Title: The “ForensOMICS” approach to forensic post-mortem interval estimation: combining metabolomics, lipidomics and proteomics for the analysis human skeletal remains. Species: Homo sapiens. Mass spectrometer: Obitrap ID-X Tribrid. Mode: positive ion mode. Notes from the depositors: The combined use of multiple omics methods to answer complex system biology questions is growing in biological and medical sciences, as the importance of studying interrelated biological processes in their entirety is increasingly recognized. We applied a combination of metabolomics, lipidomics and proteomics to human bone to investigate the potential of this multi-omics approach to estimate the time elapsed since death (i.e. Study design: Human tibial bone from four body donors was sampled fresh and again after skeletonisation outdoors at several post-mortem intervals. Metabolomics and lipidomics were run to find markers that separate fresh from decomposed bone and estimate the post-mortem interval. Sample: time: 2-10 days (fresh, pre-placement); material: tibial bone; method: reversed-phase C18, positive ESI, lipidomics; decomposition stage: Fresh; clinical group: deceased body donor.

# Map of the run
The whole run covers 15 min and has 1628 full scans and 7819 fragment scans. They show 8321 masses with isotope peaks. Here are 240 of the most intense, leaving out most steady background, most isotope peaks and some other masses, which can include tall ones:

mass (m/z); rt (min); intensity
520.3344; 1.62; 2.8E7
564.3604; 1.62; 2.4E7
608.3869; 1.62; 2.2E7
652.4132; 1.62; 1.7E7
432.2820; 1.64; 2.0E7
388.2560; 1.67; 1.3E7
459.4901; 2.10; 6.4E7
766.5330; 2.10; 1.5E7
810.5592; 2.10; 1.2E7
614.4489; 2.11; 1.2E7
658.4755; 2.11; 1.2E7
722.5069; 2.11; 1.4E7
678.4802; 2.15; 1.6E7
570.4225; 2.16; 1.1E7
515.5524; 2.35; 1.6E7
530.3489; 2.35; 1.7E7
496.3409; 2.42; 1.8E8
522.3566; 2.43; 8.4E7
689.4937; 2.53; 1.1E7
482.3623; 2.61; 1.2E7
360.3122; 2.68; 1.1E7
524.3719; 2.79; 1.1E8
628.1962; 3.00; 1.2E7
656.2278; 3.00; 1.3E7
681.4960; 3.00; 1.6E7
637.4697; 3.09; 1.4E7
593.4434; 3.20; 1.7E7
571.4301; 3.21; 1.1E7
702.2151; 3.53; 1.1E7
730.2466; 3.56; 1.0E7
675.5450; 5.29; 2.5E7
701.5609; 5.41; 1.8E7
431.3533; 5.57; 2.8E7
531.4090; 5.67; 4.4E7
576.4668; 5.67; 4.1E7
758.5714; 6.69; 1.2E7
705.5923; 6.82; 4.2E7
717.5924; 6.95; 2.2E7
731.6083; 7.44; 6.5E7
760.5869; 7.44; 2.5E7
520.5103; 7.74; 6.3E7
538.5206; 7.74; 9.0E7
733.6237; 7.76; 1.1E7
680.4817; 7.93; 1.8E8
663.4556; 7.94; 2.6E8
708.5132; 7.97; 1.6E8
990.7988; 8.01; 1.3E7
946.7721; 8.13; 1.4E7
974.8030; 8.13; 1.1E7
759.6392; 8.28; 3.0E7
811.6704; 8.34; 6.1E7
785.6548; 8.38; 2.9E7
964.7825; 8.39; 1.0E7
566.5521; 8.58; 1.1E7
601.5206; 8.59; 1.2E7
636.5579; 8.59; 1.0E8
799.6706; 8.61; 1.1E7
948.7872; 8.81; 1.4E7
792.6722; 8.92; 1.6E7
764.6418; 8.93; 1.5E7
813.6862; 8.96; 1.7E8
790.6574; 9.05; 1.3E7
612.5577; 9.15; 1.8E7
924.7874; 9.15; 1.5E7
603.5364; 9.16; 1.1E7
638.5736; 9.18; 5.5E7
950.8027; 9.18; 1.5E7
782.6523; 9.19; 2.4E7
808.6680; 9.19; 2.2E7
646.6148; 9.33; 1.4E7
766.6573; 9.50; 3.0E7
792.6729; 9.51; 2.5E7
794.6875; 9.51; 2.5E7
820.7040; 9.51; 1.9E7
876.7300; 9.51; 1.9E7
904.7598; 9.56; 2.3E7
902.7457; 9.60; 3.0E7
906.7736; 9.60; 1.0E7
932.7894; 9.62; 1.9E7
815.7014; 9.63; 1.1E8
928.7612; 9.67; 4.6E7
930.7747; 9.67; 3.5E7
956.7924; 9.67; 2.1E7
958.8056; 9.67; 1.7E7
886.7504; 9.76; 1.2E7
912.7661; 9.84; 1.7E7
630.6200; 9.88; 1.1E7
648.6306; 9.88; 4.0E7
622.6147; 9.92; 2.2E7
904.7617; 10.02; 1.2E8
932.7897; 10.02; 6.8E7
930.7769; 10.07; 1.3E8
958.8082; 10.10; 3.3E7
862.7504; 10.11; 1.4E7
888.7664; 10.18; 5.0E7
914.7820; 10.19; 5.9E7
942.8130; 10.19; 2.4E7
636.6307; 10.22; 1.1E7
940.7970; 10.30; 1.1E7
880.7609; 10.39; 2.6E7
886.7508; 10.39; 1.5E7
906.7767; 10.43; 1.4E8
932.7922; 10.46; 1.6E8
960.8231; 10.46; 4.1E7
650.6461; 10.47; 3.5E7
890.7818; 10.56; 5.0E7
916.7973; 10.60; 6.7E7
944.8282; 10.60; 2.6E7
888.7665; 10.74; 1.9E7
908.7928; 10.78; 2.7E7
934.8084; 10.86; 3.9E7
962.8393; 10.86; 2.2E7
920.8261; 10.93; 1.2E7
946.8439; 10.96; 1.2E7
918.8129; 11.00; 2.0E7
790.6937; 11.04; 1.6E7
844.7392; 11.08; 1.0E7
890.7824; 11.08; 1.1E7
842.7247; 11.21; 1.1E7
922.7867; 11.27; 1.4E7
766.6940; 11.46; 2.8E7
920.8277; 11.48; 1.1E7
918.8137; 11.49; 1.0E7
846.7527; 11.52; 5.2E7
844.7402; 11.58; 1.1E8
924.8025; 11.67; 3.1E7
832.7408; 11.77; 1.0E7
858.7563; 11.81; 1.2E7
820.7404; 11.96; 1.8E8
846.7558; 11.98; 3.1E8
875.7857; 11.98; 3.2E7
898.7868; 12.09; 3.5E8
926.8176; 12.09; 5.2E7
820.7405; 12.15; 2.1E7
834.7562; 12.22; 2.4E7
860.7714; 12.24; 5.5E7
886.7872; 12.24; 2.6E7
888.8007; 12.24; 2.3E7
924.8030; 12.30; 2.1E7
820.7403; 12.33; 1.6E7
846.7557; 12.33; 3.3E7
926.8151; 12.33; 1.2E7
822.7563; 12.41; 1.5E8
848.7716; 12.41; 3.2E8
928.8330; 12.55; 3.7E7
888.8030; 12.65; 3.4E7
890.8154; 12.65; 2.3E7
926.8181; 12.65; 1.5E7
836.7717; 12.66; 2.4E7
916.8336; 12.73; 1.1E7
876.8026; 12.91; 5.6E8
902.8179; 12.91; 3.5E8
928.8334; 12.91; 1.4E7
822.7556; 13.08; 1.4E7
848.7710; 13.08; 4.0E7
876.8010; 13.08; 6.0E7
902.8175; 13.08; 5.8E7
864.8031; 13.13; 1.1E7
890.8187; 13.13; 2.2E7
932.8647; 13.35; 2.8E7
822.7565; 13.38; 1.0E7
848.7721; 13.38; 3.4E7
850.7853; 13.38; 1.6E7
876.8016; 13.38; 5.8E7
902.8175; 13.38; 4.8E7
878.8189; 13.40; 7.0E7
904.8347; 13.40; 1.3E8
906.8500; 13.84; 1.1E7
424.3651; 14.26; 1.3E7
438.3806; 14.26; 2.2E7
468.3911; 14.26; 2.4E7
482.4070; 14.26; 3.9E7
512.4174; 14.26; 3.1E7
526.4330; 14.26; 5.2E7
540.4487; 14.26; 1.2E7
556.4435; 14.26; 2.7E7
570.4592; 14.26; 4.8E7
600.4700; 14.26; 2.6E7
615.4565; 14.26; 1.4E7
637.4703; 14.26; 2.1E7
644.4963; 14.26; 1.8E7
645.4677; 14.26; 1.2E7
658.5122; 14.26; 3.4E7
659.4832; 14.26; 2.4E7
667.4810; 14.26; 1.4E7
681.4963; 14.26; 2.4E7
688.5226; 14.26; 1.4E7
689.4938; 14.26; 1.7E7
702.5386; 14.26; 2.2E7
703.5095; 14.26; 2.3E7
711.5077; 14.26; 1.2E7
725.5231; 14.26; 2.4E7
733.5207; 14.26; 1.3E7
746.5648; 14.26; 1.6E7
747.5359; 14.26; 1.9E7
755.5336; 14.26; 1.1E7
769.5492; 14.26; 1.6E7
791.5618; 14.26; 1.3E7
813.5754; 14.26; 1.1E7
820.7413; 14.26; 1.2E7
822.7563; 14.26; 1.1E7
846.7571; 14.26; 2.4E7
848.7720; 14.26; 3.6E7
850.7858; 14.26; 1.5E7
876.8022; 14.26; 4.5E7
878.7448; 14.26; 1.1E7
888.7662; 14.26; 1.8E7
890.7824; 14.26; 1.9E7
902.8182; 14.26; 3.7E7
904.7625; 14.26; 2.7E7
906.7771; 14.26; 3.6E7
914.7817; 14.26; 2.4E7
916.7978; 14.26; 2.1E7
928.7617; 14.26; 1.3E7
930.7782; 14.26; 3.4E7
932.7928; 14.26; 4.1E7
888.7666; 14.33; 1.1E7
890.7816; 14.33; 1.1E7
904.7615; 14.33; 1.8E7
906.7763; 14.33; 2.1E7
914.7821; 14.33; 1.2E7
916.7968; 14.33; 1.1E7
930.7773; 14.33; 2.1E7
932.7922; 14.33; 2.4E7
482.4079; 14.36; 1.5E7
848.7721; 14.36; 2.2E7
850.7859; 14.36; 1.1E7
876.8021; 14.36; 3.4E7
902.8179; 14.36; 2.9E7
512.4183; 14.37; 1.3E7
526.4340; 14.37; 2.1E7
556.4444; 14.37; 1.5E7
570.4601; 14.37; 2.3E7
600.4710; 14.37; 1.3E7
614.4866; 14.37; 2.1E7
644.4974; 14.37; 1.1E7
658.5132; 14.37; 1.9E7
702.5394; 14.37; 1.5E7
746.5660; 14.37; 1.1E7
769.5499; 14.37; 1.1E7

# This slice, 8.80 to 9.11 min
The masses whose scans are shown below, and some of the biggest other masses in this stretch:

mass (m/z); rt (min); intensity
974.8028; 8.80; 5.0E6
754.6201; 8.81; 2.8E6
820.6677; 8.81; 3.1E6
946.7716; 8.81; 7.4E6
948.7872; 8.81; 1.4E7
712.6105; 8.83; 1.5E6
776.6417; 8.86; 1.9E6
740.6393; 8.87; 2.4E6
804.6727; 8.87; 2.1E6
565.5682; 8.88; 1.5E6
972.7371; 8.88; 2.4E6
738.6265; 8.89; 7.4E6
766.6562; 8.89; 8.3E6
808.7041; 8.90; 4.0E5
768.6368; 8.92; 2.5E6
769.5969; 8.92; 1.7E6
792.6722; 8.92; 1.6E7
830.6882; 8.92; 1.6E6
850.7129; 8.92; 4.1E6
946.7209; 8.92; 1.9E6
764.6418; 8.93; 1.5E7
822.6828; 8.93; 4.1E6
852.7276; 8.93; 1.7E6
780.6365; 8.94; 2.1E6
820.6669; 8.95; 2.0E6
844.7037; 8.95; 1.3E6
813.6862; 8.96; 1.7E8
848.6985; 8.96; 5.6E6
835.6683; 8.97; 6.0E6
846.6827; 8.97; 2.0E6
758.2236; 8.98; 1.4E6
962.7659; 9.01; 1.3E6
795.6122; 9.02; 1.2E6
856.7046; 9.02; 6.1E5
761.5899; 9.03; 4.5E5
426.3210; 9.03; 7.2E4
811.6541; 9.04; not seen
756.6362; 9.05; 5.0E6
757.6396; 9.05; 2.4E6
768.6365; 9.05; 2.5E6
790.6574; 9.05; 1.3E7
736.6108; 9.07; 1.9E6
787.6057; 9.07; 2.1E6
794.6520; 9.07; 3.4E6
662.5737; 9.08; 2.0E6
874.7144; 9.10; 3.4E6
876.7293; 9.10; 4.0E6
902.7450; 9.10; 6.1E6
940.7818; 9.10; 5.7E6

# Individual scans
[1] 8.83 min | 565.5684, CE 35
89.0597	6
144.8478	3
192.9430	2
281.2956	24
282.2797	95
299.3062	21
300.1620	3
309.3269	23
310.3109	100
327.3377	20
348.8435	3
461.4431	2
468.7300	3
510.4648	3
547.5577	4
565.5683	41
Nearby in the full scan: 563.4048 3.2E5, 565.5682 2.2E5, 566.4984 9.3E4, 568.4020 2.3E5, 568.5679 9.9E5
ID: Fragments: 327.3377 C20H43N2O+, 310.3109 C20H40NO+, 309.3269 C20H41N2+, 299.3062 C18H39N2O+, 282.2797 C18H36NO+, 281.2956 C18H37N2+. Ion formula C36H73N2O2+; adduct and structure open.

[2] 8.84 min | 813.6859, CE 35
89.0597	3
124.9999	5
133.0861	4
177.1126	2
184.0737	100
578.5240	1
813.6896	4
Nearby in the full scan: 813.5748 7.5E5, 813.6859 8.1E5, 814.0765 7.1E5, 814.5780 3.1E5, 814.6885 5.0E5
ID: Peaks explained: 184.0737 C5H15NO4P+, 124.9999 C2H6O4P+. C47H94N2O6P+; most likely C47H93N2O6P as [M+H]+. No structure assigned. Likely class: Sphingolipids.

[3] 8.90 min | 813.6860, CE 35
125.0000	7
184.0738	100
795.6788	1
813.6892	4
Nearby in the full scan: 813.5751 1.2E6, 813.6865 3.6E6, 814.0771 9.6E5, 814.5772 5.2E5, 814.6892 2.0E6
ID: Fragments: 184.0738 C5H15NO4P+, 125.0000 C2H6O4P+. C47H94N2O6P+; most likely C47H93N2O6P as [M+H]+. No structure assigned. Likely class: Sphingolipids.

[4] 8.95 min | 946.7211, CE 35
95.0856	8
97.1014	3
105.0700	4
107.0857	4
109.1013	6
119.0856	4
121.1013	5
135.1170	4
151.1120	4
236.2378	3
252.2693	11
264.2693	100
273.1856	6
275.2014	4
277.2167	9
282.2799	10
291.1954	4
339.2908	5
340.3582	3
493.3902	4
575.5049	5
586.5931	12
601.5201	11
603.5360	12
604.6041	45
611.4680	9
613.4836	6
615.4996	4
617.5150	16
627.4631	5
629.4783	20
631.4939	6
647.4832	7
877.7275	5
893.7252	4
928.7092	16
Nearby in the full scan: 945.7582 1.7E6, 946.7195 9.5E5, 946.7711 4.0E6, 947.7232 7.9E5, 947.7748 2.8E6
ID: Assigned product ions: 928.7092 C52H98NO12+, 604.6041 C40H78NO2+, 603.5360 C39H71O4+, 264.2693 C18H34N+. C52H100NO13+; most likely C52H99NO13 as [M+H]+. No structure assigned. Likely class: Sphingolipids.

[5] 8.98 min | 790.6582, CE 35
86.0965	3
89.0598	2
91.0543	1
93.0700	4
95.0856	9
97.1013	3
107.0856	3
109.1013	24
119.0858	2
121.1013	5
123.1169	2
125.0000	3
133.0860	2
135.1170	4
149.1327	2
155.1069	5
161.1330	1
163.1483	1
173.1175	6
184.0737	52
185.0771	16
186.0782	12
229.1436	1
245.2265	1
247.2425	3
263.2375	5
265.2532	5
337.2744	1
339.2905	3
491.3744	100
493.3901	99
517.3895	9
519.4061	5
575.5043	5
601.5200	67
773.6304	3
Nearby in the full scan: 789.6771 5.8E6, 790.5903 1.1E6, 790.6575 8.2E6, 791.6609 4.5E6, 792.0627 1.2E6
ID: Low-mass fragments fit 173.1175 C9H17O3+, 121.1013 C9H13+, 109.1013 C8H13+, 95.0856 C7H11+. No formula scored well. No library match. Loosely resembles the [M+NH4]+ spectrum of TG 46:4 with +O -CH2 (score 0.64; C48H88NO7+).

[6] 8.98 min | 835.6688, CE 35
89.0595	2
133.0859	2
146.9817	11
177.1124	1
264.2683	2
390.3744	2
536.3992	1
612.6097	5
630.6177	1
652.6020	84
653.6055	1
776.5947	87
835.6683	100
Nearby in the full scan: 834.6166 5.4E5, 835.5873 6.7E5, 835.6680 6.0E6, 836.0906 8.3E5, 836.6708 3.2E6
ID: Appears at about the same time as scan 2, and together they fit one molecule, C47H93N2O6P, as [M+H]+ there and [M+Na]+ here. Assigned product ions: 776.5947 C44H84NNaO6P+, 146.9817 C2H5NaO4P+. [M+Na]+ of SM 42:2;O2, C47H93N2O6P.

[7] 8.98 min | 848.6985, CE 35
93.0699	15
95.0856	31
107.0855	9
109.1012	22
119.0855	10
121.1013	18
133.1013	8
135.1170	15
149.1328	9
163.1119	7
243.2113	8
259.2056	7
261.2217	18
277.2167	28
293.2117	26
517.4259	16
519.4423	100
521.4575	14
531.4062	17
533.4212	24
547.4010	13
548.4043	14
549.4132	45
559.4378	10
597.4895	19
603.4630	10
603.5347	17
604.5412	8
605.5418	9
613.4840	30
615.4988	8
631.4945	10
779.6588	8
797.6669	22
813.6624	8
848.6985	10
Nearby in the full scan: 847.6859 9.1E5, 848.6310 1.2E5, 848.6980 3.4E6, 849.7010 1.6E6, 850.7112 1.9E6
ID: Low-mass fragments fit 135.1170 C10H15+, 121.1013 C9H13+, 109.1012 C8H13+, 95.0856 C7H11+, 93.0699 C7H9+. No formula scored well. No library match. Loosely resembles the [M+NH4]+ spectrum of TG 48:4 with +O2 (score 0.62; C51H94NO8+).

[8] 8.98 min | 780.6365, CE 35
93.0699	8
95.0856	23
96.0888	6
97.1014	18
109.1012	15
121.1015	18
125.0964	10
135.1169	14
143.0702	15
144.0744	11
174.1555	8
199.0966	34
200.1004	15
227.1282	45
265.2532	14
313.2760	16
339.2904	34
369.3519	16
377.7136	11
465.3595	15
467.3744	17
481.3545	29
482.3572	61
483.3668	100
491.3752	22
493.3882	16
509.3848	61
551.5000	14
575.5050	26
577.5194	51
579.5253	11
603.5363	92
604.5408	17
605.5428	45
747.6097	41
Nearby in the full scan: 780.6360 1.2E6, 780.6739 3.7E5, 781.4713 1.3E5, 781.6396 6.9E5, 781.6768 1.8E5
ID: Assigned ions: 603.5363 C39H71O4+, 577.5194 C37H69O4+, 509.3848 C30H53O6+, 483.3668 C28H51O6+, 227.1282 C12H19O4+, 199.0966 C10H15O4+. C46H86NO8+; most likely C46H82O8 as [M+NH4]+. No structure assigned.

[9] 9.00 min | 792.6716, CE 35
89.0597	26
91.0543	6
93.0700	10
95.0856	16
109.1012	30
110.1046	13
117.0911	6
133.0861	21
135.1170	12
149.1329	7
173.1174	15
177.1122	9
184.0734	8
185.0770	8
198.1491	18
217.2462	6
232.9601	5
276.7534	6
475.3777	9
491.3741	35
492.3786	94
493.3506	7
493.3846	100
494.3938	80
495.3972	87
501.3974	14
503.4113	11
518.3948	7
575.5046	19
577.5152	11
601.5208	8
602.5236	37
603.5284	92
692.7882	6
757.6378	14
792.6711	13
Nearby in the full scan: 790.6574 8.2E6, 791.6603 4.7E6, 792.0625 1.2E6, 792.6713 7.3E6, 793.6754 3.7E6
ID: Best ion formula, uncertain: C48H90NO7+. Another ion of the same compound would help confirm this.

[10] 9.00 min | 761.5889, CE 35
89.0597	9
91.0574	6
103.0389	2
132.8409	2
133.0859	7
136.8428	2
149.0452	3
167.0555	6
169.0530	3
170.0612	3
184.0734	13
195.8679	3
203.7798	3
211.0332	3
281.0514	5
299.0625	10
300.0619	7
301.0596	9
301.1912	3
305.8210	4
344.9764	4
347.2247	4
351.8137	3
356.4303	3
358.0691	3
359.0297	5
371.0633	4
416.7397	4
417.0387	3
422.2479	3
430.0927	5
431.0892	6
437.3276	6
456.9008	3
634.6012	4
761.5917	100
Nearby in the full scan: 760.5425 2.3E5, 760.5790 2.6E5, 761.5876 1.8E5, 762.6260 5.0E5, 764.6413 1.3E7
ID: Low-mass fragments fit 103.0389 C4H7O3+, 89.0597 C4H9O2+. No formula scored well. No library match.

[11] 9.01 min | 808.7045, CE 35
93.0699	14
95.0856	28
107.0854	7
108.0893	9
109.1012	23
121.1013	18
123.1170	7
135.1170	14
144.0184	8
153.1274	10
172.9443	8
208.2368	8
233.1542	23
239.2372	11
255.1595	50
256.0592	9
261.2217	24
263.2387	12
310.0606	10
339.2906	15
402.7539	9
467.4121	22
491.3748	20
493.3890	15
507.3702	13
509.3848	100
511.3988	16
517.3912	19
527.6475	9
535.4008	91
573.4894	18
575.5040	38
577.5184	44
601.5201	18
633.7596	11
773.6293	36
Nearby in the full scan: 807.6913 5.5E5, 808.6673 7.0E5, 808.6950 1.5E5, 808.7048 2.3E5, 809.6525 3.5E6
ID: Best ion formula, uncertain: C49H94NO7+. The spectrum may be mixed.

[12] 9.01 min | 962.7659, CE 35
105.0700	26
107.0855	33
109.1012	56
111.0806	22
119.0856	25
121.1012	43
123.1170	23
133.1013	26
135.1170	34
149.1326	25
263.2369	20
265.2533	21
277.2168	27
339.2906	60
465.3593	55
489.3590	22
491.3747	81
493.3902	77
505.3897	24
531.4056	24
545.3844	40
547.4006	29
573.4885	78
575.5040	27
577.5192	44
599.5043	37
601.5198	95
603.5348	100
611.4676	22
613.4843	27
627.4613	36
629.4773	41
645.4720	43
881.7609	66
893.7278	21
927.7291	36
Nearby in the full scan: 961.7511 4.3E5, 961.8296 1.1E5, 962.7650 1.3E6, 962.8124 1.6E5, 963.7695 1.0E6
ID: Mass differences fit H2O + NH3 to 927.7291. Low-mass fragments fit 135.1170 C10H15+, 121.1012 C9H13+, 109.1012 C8H13+, 107.0855 C8H11+, 105.0700 C8H9+. No formula scored well. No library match.

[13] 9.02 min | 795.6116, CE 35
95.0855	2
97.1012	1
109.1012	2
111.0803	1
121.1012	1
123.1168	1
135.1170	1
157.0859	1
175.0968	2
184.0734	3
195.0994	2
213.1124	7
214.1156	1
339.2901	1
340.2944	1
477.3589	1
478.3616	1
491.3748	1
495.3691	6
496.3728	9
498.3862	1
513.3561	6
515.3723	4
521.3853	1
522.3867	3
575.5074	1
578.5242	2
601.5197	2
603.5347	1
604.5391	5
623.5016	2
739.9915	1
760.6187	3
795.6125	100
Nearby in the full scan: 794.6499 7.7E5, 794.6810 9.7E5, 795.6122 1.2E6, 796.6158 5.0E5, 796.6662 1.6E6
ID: Best ion formula, uncertain: C48H84NaO7+.

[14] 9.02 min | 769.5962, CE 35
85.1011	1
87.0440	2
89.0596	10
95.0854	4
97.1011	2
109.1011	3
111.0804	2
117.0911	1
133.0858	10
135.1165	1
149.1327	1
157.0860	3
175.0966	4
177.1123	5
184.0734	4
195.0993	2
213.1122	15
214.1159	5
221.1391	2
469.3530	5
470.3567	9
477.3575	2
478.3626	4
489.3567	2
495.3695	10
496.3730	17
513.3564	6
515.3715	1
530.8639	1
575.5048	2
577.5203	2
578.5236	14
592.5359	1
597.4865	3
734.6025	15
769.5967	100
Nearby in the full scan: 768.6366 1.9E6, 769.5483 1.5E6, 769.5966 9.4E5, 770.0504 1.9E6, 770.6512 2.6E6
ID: Best ion formula, uncertain: C46H82NaO7+. The spectrum may be mixed.

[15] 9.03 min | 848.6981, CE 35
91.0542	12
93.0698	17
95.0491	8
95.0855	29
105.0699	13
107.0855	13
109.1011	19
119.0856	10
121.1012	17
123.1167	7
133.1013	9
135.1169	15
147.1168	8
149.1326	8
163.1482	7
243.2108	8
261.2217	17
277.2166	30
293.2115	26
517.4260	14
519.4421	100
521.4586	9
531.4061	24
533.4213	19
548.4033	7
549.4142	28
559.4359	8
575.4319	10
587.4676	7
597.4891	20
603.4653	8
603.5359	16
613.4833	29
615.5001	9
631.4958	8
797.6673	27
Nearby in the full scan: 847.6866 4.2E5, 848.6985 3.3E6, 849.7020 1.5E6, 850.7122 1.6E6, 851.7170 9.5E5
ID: Low-mass fragments fit 135.1169 C10H15+, 121.1012 C9H13+, 109.1011 C8H13+, 95.0855 C7H11+, 93.0698 C7H9+. No formula scored well. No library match.

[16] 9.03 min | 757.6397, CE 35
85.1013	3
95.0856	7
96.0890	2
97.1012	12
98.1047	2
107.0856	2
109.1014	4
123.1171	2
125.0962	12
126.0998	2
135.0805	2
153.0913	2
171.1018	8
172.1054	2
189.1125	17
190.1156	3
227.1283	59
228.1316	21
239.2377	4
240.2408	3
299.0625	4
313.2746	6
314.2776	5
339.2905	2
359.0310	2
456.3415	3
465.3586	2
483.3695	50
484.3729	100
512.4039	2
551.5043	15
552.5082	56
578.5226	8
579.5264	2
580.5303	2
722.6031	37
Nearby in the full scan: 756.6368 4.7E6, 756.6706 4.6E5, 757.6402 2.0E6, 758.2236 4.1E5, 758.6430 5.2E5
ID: Mass differences fit H2O + NH3 to 722.6031. Ion formula C44H86NO8+; adduct and structure open. Likely class: Glycerolipids. The selected precursor is its M+1 isotope peak.

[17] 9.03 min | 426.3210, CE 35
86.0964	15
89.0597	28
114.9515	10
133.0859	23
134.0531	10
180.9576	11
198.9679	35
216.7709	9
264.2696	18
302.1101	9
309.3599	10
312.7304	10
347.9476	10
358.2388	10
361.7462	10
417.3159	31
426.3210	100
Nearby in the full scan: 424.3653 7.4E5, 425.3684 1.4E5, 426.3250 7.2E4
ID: Best ion formula, uncertain: C24H44NO5+. A better scan would help confirm this.

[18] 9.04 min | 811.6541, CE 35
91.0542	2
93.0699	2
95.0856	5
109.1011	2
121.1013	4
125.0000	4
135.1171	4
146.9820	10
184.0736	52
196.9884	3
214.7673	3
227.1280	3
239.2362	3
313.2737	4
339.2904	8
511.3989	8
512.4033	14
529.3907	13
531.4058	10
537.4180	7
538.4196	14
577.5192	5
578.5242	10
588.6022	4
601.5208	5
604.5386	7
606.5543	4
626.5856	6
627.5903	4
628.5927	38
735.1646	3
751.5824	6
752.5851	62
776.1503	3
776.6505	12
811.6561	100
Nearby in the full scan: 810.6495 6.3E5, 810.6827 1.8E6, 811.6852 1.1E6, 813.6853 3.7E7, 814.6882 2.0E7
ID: Low-mass fragments fit 135.1171 C10H15+, 121.1013 C9H13+, 95.0856 C7H11+. No formula scored well. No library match.

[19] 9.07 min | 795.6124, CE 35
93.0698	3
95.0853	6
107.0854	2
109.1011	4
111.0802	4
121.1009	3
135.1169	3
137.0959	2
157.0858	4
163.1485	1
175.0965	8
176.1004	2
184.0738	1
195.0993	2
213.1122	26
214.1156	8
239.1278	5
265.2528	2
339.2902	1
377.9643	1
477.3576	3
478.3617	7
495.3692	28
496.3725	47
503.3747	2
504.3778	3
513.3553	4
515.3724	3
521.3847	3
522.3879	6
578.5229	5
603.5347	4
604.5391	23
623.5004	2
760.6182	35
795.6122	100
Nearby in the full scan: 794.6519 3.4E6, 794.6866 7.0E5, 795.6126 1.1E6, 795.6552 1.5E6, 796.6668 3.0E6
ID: Best ion formula, uncertain: C48H84NaO7+. The spectrum may be mixed.

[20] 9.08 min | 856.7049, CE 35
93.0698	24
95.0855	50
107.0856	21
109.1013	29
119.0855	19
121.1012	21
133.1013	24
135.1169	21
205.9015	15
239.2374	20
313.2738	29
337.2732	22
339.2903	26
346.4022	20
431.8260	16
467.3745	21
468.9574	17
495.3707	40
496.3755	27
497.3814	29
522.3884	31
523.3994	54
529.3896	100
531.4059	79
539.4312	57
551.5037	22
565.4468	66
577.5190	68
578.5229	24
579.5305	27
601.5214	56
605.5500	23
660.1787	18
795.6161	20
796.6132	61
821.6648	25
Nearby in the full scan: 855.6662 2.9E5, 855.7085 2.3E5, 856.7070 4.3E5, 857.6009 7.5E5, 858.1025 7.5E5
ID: Mass differences fit H2O + NH3 to 821.6648. Low-mass fragments fit 121.1012 C9H13+, 109.1013 C8H13+, 107.0856 C8H11+, 95.0855 C7H11+, 93.0698 C7H9+. No formula scored well. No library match.

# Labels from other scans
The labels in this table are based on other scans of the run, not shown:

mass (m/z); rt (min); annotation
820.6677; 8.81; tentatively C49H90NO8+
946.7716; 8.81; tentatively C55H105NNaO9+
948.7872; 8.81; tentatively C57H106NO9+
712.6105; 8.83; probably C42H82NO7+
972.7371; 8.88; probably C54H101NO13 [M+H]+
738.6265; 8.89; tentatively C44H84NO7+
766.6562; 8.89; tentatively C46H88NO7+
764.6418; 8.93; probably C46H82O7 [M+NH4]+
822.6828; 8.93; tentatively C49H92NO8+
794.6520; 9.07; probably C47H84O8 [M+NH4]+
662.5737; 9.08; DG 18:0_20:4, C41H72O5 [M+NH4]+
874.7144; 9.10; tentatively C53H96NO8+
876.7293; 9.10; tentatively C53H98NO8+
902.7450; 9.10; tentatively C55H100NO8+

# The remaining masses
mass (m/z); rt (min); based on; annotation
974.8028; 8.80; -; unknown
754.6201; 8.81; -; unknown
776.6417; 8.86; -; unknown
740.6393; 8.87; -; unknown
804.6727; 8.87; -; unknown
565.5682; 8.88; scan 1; C36H73N2O2+
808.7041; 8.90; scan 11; tentatively C49H94NO7+ (the spectrum may be mixed)
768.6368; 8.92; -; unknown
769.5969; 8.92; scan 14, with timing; probably [M+Na]+ of the molecule that gives 764.6418 (C46H82O7)
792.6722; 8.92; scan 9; tentatively C48H90NO7+
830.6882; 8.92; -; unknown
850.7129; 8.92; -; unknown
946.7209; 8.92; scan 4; probably C52H99NO13 [M+H]+
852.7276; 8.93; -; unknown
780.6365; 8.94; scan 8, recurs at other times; probably C46H82O8 [M+NH4]+ (perhaps background, or a peak's tail)
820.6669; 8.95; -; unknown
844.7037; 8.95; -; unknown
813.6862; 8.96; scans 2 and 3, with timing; probably [M+H]+ of the molecule that gives 835.6683 (SM 42:2;O2)
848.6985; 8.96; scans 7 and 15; unknown
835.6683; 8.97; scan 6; SM 42:2;O2, C47H93N2O6P [M+Na]+
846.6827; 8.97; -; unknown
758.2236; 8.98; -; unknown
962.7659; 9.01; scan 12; unknown
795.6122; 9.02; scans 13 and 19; tentatively C48H84NaO7+
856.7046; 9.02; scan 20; unknown
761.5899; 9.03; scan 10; unknown
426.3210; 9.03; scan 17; tentatively C24H44NO5+
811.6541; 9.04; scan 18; unknown
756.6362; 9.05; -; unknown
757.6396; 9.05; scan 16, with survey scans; probably an isotope peak of 756.6362
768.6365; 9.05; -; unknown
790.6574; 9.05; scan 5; unknown
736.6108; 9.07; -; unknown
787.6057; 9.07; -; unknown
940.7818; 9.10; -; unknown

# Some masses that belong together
- At 8.93 min, 2 masses probably come from one molecule, C46H82O7: 764.6418 [M+NH4]+ and 769.5969 [M+Na]+.
- At 8.97 min, 2 masses probably come from one molecule, SM 42:2;O2 (C47H93N2O6P): 835.6683 [M+Na]+ and 813.6862 [M+H]+.